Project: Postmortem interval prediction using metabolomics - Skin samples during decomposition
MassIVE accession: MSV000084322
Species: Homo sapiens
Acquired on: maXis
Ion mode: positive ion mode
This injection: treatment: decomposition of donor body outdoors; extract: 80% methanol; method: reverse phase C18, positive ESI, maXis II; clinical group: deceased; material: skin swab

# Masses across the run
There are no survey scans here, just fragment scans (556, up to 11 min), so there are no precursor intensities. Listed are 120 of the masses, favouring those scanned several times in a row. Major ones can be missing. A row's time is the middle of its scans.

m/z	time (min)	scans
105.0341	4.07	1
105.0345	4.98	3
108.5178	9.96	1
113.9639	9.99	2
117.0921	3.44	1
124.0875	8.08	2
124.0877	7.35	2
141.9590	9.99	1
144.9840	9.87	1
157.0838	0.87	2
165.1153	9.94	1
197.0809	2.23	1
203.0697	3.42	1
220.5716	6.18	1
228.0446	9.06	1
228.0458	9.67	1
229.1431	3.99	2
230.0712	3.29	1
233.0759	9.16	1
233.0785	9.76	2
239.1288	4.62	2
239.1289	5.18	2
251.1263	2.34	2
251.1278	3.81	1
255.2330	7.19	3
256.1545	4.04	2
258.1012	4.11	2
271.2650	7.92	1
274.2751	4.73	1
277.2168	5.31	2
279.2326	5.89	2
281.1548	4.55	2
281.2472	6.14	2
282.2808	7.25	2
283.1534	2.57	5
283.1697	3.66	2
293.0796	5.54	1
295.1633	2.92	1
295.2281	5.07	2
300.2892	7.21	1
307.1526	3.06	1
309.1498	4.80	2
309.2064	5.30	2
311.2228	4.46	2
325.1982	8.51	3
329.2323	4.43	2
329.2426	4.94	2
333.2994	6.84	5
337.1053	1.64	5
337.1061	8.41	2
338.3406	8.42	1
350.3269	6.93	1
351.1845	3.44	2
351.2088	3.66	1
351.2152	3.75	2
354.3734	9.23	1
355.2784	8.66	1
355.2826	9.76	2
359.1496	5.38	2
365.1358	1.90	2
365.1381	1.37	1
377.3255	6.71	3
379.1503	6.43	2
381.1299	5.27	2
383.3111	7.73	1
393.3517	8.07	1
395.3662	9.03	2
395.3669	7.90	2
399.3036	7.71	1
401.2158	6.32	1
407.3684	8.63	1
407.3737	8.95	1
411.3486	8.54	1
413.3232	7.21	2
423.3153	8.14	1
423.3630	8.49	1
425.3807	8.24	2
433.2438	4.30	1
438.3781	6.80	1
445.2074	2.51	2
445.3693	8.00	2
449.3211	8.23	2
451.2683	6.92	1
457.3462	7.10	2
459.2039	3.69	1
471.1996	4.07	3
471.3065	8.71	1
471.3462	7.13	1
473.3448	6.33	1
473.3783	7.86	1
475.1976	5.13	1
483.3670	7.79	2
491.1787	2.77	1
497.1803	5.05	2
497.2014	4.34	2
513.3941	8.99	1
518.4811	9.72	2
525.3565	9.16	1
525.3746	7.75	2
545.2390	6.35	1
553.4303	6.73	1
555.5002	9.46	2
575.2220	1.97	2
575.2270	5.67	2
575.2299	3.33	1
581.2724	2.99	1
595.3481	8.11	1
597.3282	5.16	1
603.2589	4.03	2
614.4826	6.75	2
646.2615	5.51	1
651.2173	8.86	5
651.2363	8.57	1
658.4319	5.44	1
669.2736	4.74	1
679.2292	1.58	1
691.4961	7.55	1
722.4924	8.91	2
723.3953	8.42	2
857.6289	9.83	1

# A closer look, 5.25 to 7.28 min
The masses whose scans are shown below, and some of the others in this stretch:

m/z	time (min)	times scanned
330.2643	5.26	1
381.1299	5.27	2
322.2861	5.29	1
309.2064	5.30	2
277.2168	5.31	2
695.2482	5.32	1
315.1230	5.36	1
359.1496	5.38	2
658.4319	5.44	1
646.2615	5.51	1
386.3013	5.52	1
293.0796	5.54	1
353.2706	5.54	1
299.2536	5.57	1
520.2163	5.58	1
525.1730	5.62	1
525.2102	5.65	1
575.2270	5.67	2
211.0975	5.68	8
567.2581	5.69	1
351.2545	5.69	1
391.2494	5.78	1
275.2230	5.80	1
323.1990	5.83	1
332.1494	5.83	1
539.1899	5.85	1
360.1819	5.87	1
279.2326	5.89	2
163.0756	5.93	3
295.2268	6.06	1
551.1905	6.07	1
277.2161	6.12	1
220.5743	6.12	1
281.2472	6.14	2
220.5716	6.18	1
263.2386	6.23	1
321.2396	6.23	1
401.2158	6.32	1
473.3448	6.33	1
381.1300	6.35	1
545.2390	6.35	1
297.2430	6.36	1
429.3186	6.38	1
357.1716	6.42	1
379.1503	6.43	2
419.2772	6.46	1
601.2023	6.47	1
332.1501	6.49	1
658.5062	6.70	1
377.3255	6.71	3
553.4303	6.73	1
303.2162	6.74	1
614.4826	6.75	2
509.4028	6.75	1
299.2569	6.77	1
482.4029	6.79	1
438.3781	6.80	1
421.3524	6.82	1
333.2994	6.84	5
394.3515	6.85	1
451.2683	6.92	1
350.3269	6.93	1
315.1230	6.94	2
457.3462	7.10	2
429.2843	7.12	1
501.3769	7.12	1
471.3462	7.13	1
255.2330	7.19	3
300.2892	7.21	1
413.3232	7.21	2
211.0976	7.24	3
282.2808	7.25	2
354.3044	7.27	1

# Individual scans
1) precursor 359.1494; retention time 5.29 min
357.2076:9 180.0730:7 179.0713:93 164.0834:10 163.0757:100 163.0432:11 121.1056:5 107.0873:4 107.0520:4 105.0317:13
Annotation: Likely formula C20H22O6 ([M+H]+, ion C20H23O6+). This scan alone may not settle the call. Estimated probability 0.72.
Fragment ions: m/z 179.0713 C10H11O3+ (C10H12O3 lost); m/z 163.0757 C10H11O2+ (C10H12O4 lost)

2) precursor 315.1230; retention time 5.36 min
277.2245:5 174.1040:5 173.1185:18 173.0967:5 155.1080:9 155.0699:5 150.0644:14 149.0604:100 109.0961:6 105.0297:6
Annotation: Tentatively Diethylene glycol dibenzoate, O=C(OCCOCCOC(=O)c1ccccc1)c1ccccc1 or a related isomer (C18H18O5, [M+H]+). Estimated probability 0.58.
Structure candidates for C18H18O5 [M+H]+, most likely first: Diethylene glycol dibenzoate, O=C(OCCOCCOC(=O)c1ccccc1)c1ccccc1, p=0.43; none of these, p=0.57
Fragment ions: m/z 173.0967 C12H13O+ (C6H6O4 lost); m/z 155.0699 C8H11O3+ (C10H8O2 lost); m/z 149.0604 C9H9O2+ (C9H10O3 lost)

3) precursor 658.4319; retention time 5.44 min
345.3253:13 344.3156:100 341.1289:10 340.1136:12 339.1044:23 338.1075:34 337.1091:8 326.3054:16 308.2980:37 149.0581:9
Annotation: Tentative formulas, best first: C38H60NO8+ 0.22.

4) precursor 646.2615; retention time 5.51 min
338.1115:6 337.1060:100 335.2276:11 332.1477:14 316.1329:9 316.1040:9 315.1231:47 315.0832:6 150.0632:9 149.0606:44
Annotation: Tentatively Diethylene glycol dibenzoate, O=C(OCCOCCOC(=O)c1ccccc1)c1ccccc1 (C18H18O5, [2M+NH4]+). Another ion of the same compound would help confirm this. Estimated probability 0.60.
Fragment ions: m/z 337.1060 C20H17O5+; m/z 332.1477 C18H22NO5+; m/z 316.1329 C21H18NO2+; m/z 316.1040 C13H18NO8+; m/z 315.1231 C18H19O5+; m/z 149.0606 C9H9O2+

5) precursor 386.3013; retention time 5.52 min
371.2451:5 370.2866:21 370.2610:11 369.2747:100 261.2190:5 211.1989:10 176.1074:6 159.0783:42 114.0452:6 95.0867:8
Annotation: Best ion formula, uncertain: C20H40N3O4+. Estimated probability 0.59.
Fragment ions: m/z 369.2747 C20H37N2O4+ (NH3 lost); m/z 176.1074 C11H14NO+; m/z 159.0783 C6H11N2O3+; m/z 95.0867 C7H11+

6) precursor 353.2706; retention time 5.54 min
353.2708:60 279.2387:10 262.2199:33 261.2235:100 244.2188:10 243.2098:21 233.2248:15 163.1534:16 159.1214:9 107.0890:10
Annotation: Likely formula C21H36O4 ([M+H]+, ion C21H37O4+). This scan alone may not settle the call. Estimated probability 0.83.
Fragment ions: m/z 353.2708 C21H37O4+ (precursor); m/z 261.2235 C18H29O+ (C3H8O3 lost); m/z 243.2098 C18H27+; m/z 233.2248 C17H29+ (C4H8O4 lost)

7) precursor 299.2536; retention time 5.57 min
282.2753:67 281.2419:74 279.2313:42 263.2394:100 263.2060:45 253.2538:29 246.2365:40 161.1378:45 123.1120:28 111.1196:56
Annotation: Best ion formula, uncertain: C18H35O3+. This scan alone may not settle the call. Some main peaks are unassigned, so the spectrum may be mixed.

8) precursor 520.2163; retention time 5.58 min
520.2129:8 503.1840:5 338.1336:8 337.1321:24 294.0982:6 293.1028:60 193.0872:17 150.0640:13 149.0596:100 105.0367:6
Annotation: Ion formula C26H34NO10+; adduct and structure open. Estimated probability 0.97. Class: Benzene and substituted derivatives. This scan alone may not settle the call.
Fragment ions: m/z 520.2129 C26H34NO10+ (precursor); m/z 294.0982 C14H16NO6+; m/z 293.1028 C15H17O6+; m/z 193.0872 C11H13O3+; m/z 149.0596 C9H9O2+

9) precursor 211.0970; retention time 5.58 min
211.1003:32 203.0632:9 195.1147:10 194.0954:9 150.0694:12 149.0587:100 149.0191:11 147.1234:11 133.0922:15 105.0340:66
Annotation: [M+H]+ of C11H14O4, probably 2-(2-Hydroxyethoxy)ethyl benzoate, O=C(OCCOCCO)c1ccccc1. Estimated probability 0.76. Class: Benzene and substituted derivatives. This scan alone may not settle the call.
Structure candidates for C11H14O4 [M+H]+, most likely first: 2-(2-Hydroxyethoxy)ethyl benzoate, O=C(OCCOCCO)c1ccccc1, p=0.76; none of these, p=0.24
Fragment ions: m/z 149.0587 C9H9O2+ (*CCOC(=O)c1ccccc1); m/z 105.0340 C7H5O+ benzoyl

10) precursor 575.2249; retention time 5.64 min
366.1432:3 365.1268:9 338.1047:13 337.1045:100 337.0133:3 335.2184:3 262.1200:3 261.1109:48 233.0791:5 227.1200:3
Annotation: Best ion formula, uncertain: C31H36NaO9+. Estimated probability 0.60.
Fragment ions: m/z 365.1268 C18H21O8+

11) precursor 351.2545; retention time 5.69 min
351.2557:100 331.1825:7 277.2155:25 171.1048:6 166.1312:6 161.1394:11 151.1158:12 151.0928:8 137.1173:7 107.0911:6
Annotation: Best ion formula, uncertain: C21H35O4+. This scan alone may not settle the call.

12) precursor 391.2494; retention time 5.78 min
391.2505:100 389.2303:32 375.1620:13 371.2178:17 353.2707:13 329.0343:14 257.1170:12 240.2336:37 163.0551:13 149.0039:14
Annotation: Best ion formula, uncertain: C23H35O5+. This scan alone may not settle the call.

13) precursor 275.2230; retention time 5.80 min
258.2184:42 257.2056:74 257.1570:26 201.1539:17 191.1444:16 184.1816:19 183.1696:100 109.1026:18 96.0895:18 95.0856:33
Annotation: Ion formula C15H31O4+; adduct and structure open. This scan alone may not settle the call. Some main peaks are unassigned, so the spectrum may be mixed.

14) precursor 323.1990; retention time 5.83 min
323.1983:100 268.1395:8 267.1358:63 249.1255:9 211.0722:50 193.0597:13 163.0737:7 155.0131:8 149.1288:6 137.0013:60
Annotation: Best ion formula, uncertain: C15H32O5P+. Estimated probability 0.66.
Structure candidates for C15H31O5P [M+H]+, most likely first: butyl 3-dibutoxyphosphorylpropanoate, CCCCOC(=O)CCP(=O)(OCCCC)OCCCC, p=0.42; butyl 2-dibutoxyphosphorylpropanoate, CCCCOC(=O)C(C)P(=O)(OCCCC)OCCCC, p=0.07; none of these, p=0.51
Fragment ions: m/z 323.1983 C15H32O5P+ (precursor); m/z 267.1358 C11H24O5P+ (C4H8 lost); m/z 249.1255 C11H22O4P+ (C4H10O lost); m/z 211.0722 C7H16O5P+ (C8H16 lost); m/z 163.0737 C10H11O2+; m/z 137.0013 C3H6O4P+ (C12H26O lost)

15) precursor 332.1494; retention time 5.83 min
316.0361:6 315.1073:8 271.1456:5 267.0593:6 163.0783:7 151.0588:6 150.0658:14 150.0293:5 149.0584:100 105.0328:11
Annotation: Ion formula C18H22NO5+; adduct and structure open. This scan alone may not settle the call. Estimated probability 0.96.
Fragment ions: m/z 151.0588 C5H11O5+ (C13H11N lost); m/z 149.0584 C9H9O2+ (C9H13NO3 lost); m/z 105.0328 C7H5O+

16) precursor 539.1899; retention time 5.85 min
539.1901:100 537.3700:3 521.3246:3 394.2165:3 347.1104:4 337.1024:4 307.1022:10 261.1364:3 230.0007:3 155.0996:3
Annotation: Best ion formula, uncertain: C27H32NaO10+. Another ion of the same compound would help confirm this.

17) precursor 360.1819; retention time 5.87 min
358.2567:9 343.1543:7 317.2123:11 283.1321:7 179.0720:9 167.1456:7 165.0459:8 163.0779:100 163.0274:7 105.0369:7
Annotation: Ion formula C20H26NO5+; adduct and structure open. This scan alone may not settle the call. Some main peaks are unassigned, so the spectrum may be mixed.

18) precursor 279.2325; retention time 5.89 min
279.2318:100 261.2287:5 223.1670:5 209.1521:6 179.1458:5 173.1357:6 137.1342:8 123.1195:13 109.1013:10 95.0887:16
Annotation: Ion formula C18H31O2+; adduct and structure open. This scan alone may not settle the call.

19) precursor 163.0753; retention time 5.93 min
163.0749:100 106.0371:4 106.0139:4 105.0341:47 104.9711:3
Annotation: Likely formula C10H10O2 ([M+H]+, ion C10H11O2+). Estimated probability 0.81.
Structure candidates for C10H10O2 [M+H]+, most likely first: Allyl benzoate, C=CCOC(=O)c1ccccc1, p=0.34; Benzoylacetone, CC(=O)CC(=O)c1ccccc1, p=0.10; 1-(7-methoxycyclohepta-1,3,4,6-tetraen-1-yl)ethanone, COC1=CC=C=CC=C1C(C)=O, p=0.09; none of these, p=0.47
Fragment ions: m/z 163.0749 C10H11O2+ (precursor); m/z 105.0341 C7H5O+ (C3H6O lost)

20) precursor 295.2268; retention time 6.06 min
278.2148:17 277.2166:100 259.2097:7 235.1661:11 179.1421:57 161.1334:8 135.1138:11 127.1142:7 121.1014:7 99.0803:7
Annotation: C18H30O3, seen as [M+H]+: FA 18:3;O. The places of the oxygens and of any double bond are not determined. Class: fatty acid.
Fragment ions: m/z 277.2166 C18H29O2+ (H2O lost); m/z 179.1421 C12H19O+ (C6H12O2 lost); m/z 161.1334 C12H17+ (C6H14O3 lost); m/z 121.1014 C9H13+ (C9H18O3 lost); m/z 99.0803 C6H11O+ (C12H20O2 lost)

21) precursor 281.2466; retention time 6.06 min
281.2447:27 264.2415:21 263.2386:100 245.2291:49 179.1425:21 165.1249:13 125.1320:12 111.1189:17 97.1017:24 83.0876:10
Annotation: Ion formula C18H33O2+; adduct and structure open. Estimated probability 1.00. Class: Fatty Acyls.
Fragment ions: m/z 281.2447 C18H33O2+ (precursor); m/z 263.2386 C18H31O+ (H2O lost); m/z 245.2291 C18H29+ (2 H2O lost); m/z 179.1425 C12H19O+ (C6H14O lost); m/z 125.1320 C9H17+ (C9H16O2 lost); m/z 97.1017 C7H13+ (C11H20O2 lost)

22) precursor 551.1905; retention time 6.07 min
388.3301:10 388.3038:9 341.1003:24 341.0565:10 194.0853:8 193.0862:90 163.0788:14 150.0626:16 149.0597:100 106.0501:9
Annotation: Likely formula C30H30O10 ([M+H]+, ion C30H31O10+). This scan alone may not settle the call. Estimated probability 0.77.
Structure candidates for C30H30O10 [M+H]+, most likely first: O=C(OCCOCCOC(=O)c1ccccc1C(=O)OCCOCCOC(=O)c1ccccc1)c1ccccc1 (in silico), p=0.14; none of these, p=0.86
Fragment ions: m/z 341.1003 C19H17O6+; m/z 193.0862 C11H13O3+; m/z 149.0597 C9H9O2+

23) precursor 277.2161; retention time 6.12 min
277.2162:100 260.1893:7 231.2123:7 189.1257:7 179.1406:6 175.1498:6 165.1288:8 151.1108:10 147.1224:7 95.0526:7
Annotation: Ion formula C18H29O2+; adduct and structure open.

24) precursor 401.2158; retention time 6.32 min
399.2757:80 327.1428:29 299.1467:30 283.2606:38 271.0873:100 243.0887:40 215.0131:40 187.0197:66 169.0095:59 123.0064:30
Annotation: Best ion formula, uncertain: C20H33O8+. This scan alone may not settle the call. Some main peaks are unassigned, so the spectrum may be mixed.

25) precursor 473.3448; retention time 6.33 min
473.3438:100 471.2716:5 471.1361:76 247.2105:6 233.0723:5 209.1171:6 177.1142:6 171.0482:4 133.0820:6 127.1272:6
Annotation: Best ion formula, uncertain: C26H49O7+. This scan alone may not settle the call.

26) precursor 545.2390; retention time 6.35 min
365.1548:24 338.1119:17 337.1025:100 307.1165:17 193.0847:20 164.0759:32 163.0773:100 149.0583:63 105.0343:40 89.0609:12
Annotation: Best ion formula, uncertain: C29H37O10+. Another ion of the same compound would help confirm this. Some main peaks are unassigned, so the spectrum may be mixed.

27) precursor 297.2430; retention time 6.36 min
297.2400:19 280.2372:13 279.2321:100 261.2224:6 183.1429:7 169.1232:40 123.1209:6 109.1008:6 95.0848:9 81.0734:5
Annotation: Ion formula C18H33O3+; adduct and structure open. Estimated probability 1.00.
Fragment ions: m/z 297.2400 C18H33O3+ (precursor); m/z 279.2321 C18H31O2+ (H2O lost); m/z 261.2224 C18H29O+ (2 H2O lost); m/z 169.1232 C10H17O2+ (C8H16O lost); m/z 109.1008 C8H13+ (C10H20O3 lost); m/z 95.0848 C7H11+

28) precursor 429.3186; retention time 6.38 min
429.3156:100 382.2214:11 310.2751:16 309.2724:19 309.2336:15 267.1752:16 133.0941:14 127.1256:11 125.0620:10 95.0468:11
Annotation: Best ion formula, uncertain: C22H46NaO6+. Another ion of the same compound would help confirm this.

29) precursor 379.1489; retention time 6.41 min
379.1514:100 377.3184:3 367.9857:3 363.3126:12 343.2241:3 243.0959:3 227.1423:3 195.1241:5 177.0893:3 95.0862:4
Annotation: Best ion formula, uncertain: C21H24NaO5+. Another ion of the same compound would help confirm this.

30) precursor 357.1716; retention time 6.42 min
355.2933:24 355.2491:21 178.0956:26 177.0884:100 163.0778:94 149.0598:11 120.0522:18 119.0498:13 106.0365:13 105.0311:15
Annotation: Best ion formula, uncertain: C21H25O5+. This scan alone may not settle the call. Some main peaks are unassigned, so the spectrum may be mixed.

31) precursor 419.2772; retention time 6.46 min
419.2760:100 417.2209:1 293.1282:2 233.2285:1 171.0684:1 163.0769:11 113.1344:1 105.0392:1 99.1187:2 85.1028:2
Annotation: Best ion formula, uncertain: C25H39O5+.

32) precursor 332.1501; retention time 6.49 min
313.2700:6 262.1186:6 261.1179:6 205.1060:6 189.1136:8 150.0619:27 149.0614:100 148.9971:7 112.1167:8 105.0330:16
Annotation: [M+NH4]+ of C18H18O5, probably Diethylene glycol dibenzoate, O=C(OCCOCCOC(=O)c1ccccc1)c1ccccc1. This scan alone may not settle the call. Estimated probability 0.73.
Structure candidates for C18H18O5 [M+NH4]+, most likely first: Diethylene glycol dibenzoate, O=C(OCCOCCOC(=O)c1ccccc1)c1ccccc1, p=0.73; none of these, p=0.27
Fragment ions: m/z 205.1060 C9H17O5+ (C9H5N lost); m/z 189.1136 C9H17O4+ (C9H5NO lost); m/z 149.0614 C9H9O2+ (*CCOC(=O)c1ccccc1); m/z 105.0330 C7H5O+ benzoyl

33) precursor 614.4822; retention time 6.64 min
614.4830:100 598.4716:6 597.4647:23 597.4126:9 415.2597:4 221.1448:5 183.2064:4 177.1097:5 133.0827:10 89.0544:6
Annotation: Best ion formula, uncertain: C31H68NO10+. This scan alone may not settle the call.

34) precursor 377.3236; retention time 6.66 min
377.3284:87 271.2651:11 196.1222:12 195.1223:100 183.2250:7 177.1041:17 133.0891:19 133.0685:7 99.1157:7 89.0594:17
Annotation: Likely formula C21H44O5 ([M+H]+, ion C21H45O5+). Estimated probability 0.83. Class: Organooxygen compounds.
Structure candidates for C21H44O5 [M+H]+, most likely first: 2-[2-[2-(2-tridecoxyethoxy)ethoxy]ethoxy]ethanol, CCCCCCCCCCCCCOCCOCCOCCOCCO, p=0.38; 2-[2-[2-(2-tridecan-6-yloxyethoxy)ethoxy]ethoxy]ethanol, CCCCCCCC(CCCCC)OCCOCCOCCOCCO, p=0.06; 2-[2-[2-(2-tridecan-7-yloxyethoxy)ethoxy]ethoxy]ethanol, CCCCCCC(CCCCCC)OCCOCCOCCOCCO, p=0.05; 2-[2-[2-(2-tridecan-5-yloxyethoxy)ethoxy]ethoxy]ethanol, CCCCCCCCC(CCCC)OCCOCCOCCOCCO, p=0.04; 1-[2-[2-[2-(2-hexoxyethoxy)ethoxy]ethoxy]ethoxy]heptane, CCCCCCCOCCOCCOCCOCCOCCCCCC, p=0.03; none of these, p=0.44
Fragment ions: m/z 377.3284 C21H45O5+ (precursor); m/z 271.2651 C17H35O2+ (C4H10O3 lost); m/z 195.1223 C8H19O5+ (C13H26 lost); m/z 99.1157 C7H15+

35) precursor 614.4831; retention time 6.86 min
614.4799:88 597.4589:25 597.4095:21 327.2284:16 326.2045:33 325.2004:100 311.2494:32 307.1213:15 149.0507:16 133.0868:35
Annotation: Best ion formula, uncertain: C31H68NO10+. This scan alone may not settle the call. Estimated probability 0.73.
Structure candidates for C31H64O10 [M+NH4]+, most likely first: CCCCCCCCCCCCCOCCOCCOCCOCCOCCOCCOCCOCCOCCO, p=0.13; CC(C)CCCCCCCCCCOCCOCCOCCOCCOCCOCCOCCOCCOCCO, p=0.05; none of these, p=0.82
Fragment ions: m/z 614.4799 C31H68NO10+ (precursor); m/z 597.4589 C31H65O10+ (NH3 lost); m/z 327.2284 C22H31O2+; m/z 325.2004 C18H29O5+; m/z 133.0868 C6H13O3+

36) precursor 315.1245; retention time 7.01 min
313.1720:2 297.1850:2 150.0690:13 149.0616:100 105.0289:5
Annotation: Ion formula C18H19O5+; adduct and structure open. This scan alone may not settle the call. Some main peaks are unassigned, so the spectrum may be mixed.

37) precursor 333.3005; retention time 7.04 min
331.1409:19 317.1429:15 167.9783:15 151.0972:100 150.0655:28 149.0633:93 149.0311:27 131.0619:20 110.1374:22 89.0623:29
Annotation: Ion formula C19H41O4+; adduct and structure open. This scan alone may not settle the call. Some main peaks are unassigned, so the spectrum may be mixed.

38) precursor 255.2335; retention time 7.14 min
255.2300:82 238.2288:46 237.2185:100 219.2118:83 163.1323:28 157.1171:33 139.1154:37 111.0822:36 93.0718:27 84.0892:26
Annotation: Best ion formula, uncertain: C16H31O2+. Some main peaks are unassigned, so the spectrum may be mixed.

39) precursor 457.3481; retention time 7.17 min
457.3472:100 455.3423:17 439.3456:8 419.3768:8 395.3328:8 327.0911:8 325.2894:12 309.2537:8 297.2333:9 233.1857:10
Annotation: Unknown.

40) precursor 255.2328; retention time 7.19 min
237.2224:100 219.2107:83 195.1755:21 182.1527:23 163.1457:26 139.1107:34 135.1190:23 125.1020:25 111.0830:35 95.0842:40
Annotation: Neutral losses: H2O to 237.2224, 2 H2O to 219.2107.

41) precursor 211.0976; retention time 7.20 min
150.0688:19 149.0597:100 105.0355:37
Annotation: [M+H]+ of C11H14O4, probably 2-(2-Hydroxyethoxy)ethyl benzoate, O=C(OCCOCCO)c1ccccc1. Estimated probability 0.75. Class: Benzene and substituted derivatives. This scan alone may not settle the call.
Structure candidates for C11H14O4 [M+H]+, most likely first: 2-(2-Hydroxyethoxy)ethyl benzoate, O=C(OCCOCCO)c1ccccc1, p=0.75; none of these, p=0.25
Fragment ions: m/z 149.0597 C9H9O2+ (*CCOC(=O)c1ccccc1)

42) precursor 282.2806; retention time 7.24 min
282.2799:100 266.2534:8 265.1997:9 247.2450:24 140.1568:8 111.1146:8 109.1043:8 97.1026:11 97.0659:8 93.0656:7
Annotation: Best ion formula, uncertain: C18H36NO+.

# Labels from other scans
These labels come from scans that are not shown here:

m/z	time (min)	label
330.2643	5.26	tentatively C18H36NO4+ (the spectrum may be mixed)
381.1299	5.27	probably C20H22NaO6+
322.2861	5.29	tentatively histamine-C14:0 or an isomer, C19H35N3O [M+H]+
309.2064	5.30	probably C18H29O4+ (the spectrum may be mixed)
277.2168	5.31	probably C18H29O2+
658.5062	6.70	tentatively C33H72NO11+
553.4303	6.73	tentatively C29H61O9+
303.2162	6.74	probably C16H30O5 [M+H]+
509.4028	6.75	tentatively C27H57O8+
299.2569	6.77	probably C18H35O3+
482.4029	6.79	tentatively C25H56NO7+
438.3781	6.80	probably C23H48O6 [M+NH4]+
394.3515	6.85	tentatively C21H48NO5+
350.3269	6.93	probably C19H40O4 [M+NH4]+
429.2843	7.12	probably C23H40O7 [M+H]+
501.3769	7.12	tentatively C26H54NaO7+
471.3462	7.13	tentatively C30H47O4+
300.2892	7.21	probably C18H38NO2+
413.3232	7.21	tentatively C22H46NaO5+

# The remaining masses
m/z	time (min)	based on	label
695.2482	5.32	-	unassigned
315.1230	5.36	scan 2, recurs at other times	tentatively Diethylene glycol dibenzoate or an isomer, C18H18O5 [M+H]+, usually a lab contaminant (perhaps background, or a peak's tail)
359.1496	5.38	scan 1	probably C20H22O6 [M+H]+
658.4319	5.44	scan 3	unassigned
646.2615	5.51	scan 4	tentatively Diethylene glycol dibenzoate, C18H18O5 [2M+NH4]+, usually a lab contaminant
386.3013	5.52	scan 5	tentatively C20H40N3O4+
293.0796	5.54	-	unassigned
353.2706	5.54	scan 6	probably C21H36O4 [M+H]+
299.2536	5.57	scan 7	tentatively C18H35O3+ (the spectrum may be mixed)
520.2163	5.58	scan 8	probably C26H34NO10+
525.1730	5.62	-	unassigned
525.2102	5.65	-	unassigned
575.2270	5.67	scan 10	tentatively C31H36NaO9+
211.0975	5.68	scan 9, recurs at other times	likely 2-(2-Hydroxyethoxy)ethyl benzoate, C11H14O4 [M+H]+, usually a lab contaminant (perhaps background, or a peak's tail)
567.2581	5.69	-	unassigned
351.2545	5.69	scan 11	tentatively C21H35O4+
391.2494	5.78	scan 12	tentatively C23H35O5+
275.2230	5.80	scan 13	probably C15H31O4+ (the spectrum may be mixed)
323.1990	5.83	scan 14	tentatively C15H32O5P+
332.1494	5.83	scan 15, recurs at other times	probably C18H22NO5+ (perhaps background, or a peak's tail)
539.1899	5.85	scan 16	tentatively C27H32NaO10+
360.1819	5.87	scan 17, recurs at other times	probably C20H26NO5+ (the spectrum may be mixed) (perhaps background, or a peak's tail)
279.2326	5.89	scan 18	probably C18H31O2+
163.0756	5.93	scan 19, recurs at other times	probably C10H10O2 [M+H]+ (perhaps background, or a peak's tail)
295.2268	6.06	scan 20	putatively FA 18:3;O, C18H30O3 [M+H]+
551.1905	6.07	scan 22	probably C30H30O10 [M+H]+
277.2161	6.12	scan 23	probably C18H29O2+
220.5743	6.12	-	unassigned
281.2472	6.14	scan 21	C18H33O2+
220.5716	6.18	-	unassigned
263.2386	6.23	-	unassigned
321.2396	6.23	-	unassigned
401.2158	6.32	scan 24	tentatively C20H33O8+ (the spectrum may be mixed)
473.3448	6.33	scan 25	tentatively C26H49O7+
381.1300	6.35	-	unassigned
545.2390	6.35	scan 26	tentatively C29H37O10+ (the spectrum may be mixed)
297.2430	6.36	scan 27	C18H33O3+
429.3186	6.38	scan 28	tentatively C22H46NaO6+
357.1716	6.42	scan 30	tentatively C21H25O5+ (the spectrum may be mixed)
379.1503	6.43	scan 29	tentatively C21H24NaO5+
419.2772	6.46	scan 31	tentatively C25H39O5+
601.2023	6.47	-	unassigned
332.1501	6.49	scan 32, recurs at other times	likely Diethylene glycol dibenzoate, C18H18O5 [M+NH4]+, usually a lab contaminant (perhaps background, or a peak's tail)
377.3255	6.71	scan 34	probably C21H44O5 [M+H]+
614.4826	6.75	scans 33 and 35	tentatively C31H68NO10+
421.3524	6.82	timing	probably [M+H]+ of the molecule that gives 438.3781 (C23H48O6)
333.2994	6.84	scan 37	probably C19H41O4+ (the spectrum may be mixed)
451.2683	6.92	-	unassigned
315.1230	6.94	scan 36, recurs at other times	probably C18H19O5+ (the spectrum may be mixed) (perhaps background, or a peak's tail)
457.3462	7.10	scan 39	unassigned
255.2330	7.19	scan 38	tentatively C16H31O2+ (the spectrum may be mixed)
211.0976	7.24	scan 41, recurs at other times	likely 2-(2-Hydroxyethoxy)ethyl benzoate, C11H14O4 [M+H]+, usually a lab contaminant (perhaps background, or a peak's tail)
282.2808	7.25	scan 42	tentatively C18H36NO+
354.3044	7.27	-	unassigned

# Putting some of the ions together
- At 6.80 min, 2 masses probably come from one molecule, C23H48O6: 438.3781 [M+NH4]+ and 421.3524 [M+H]+.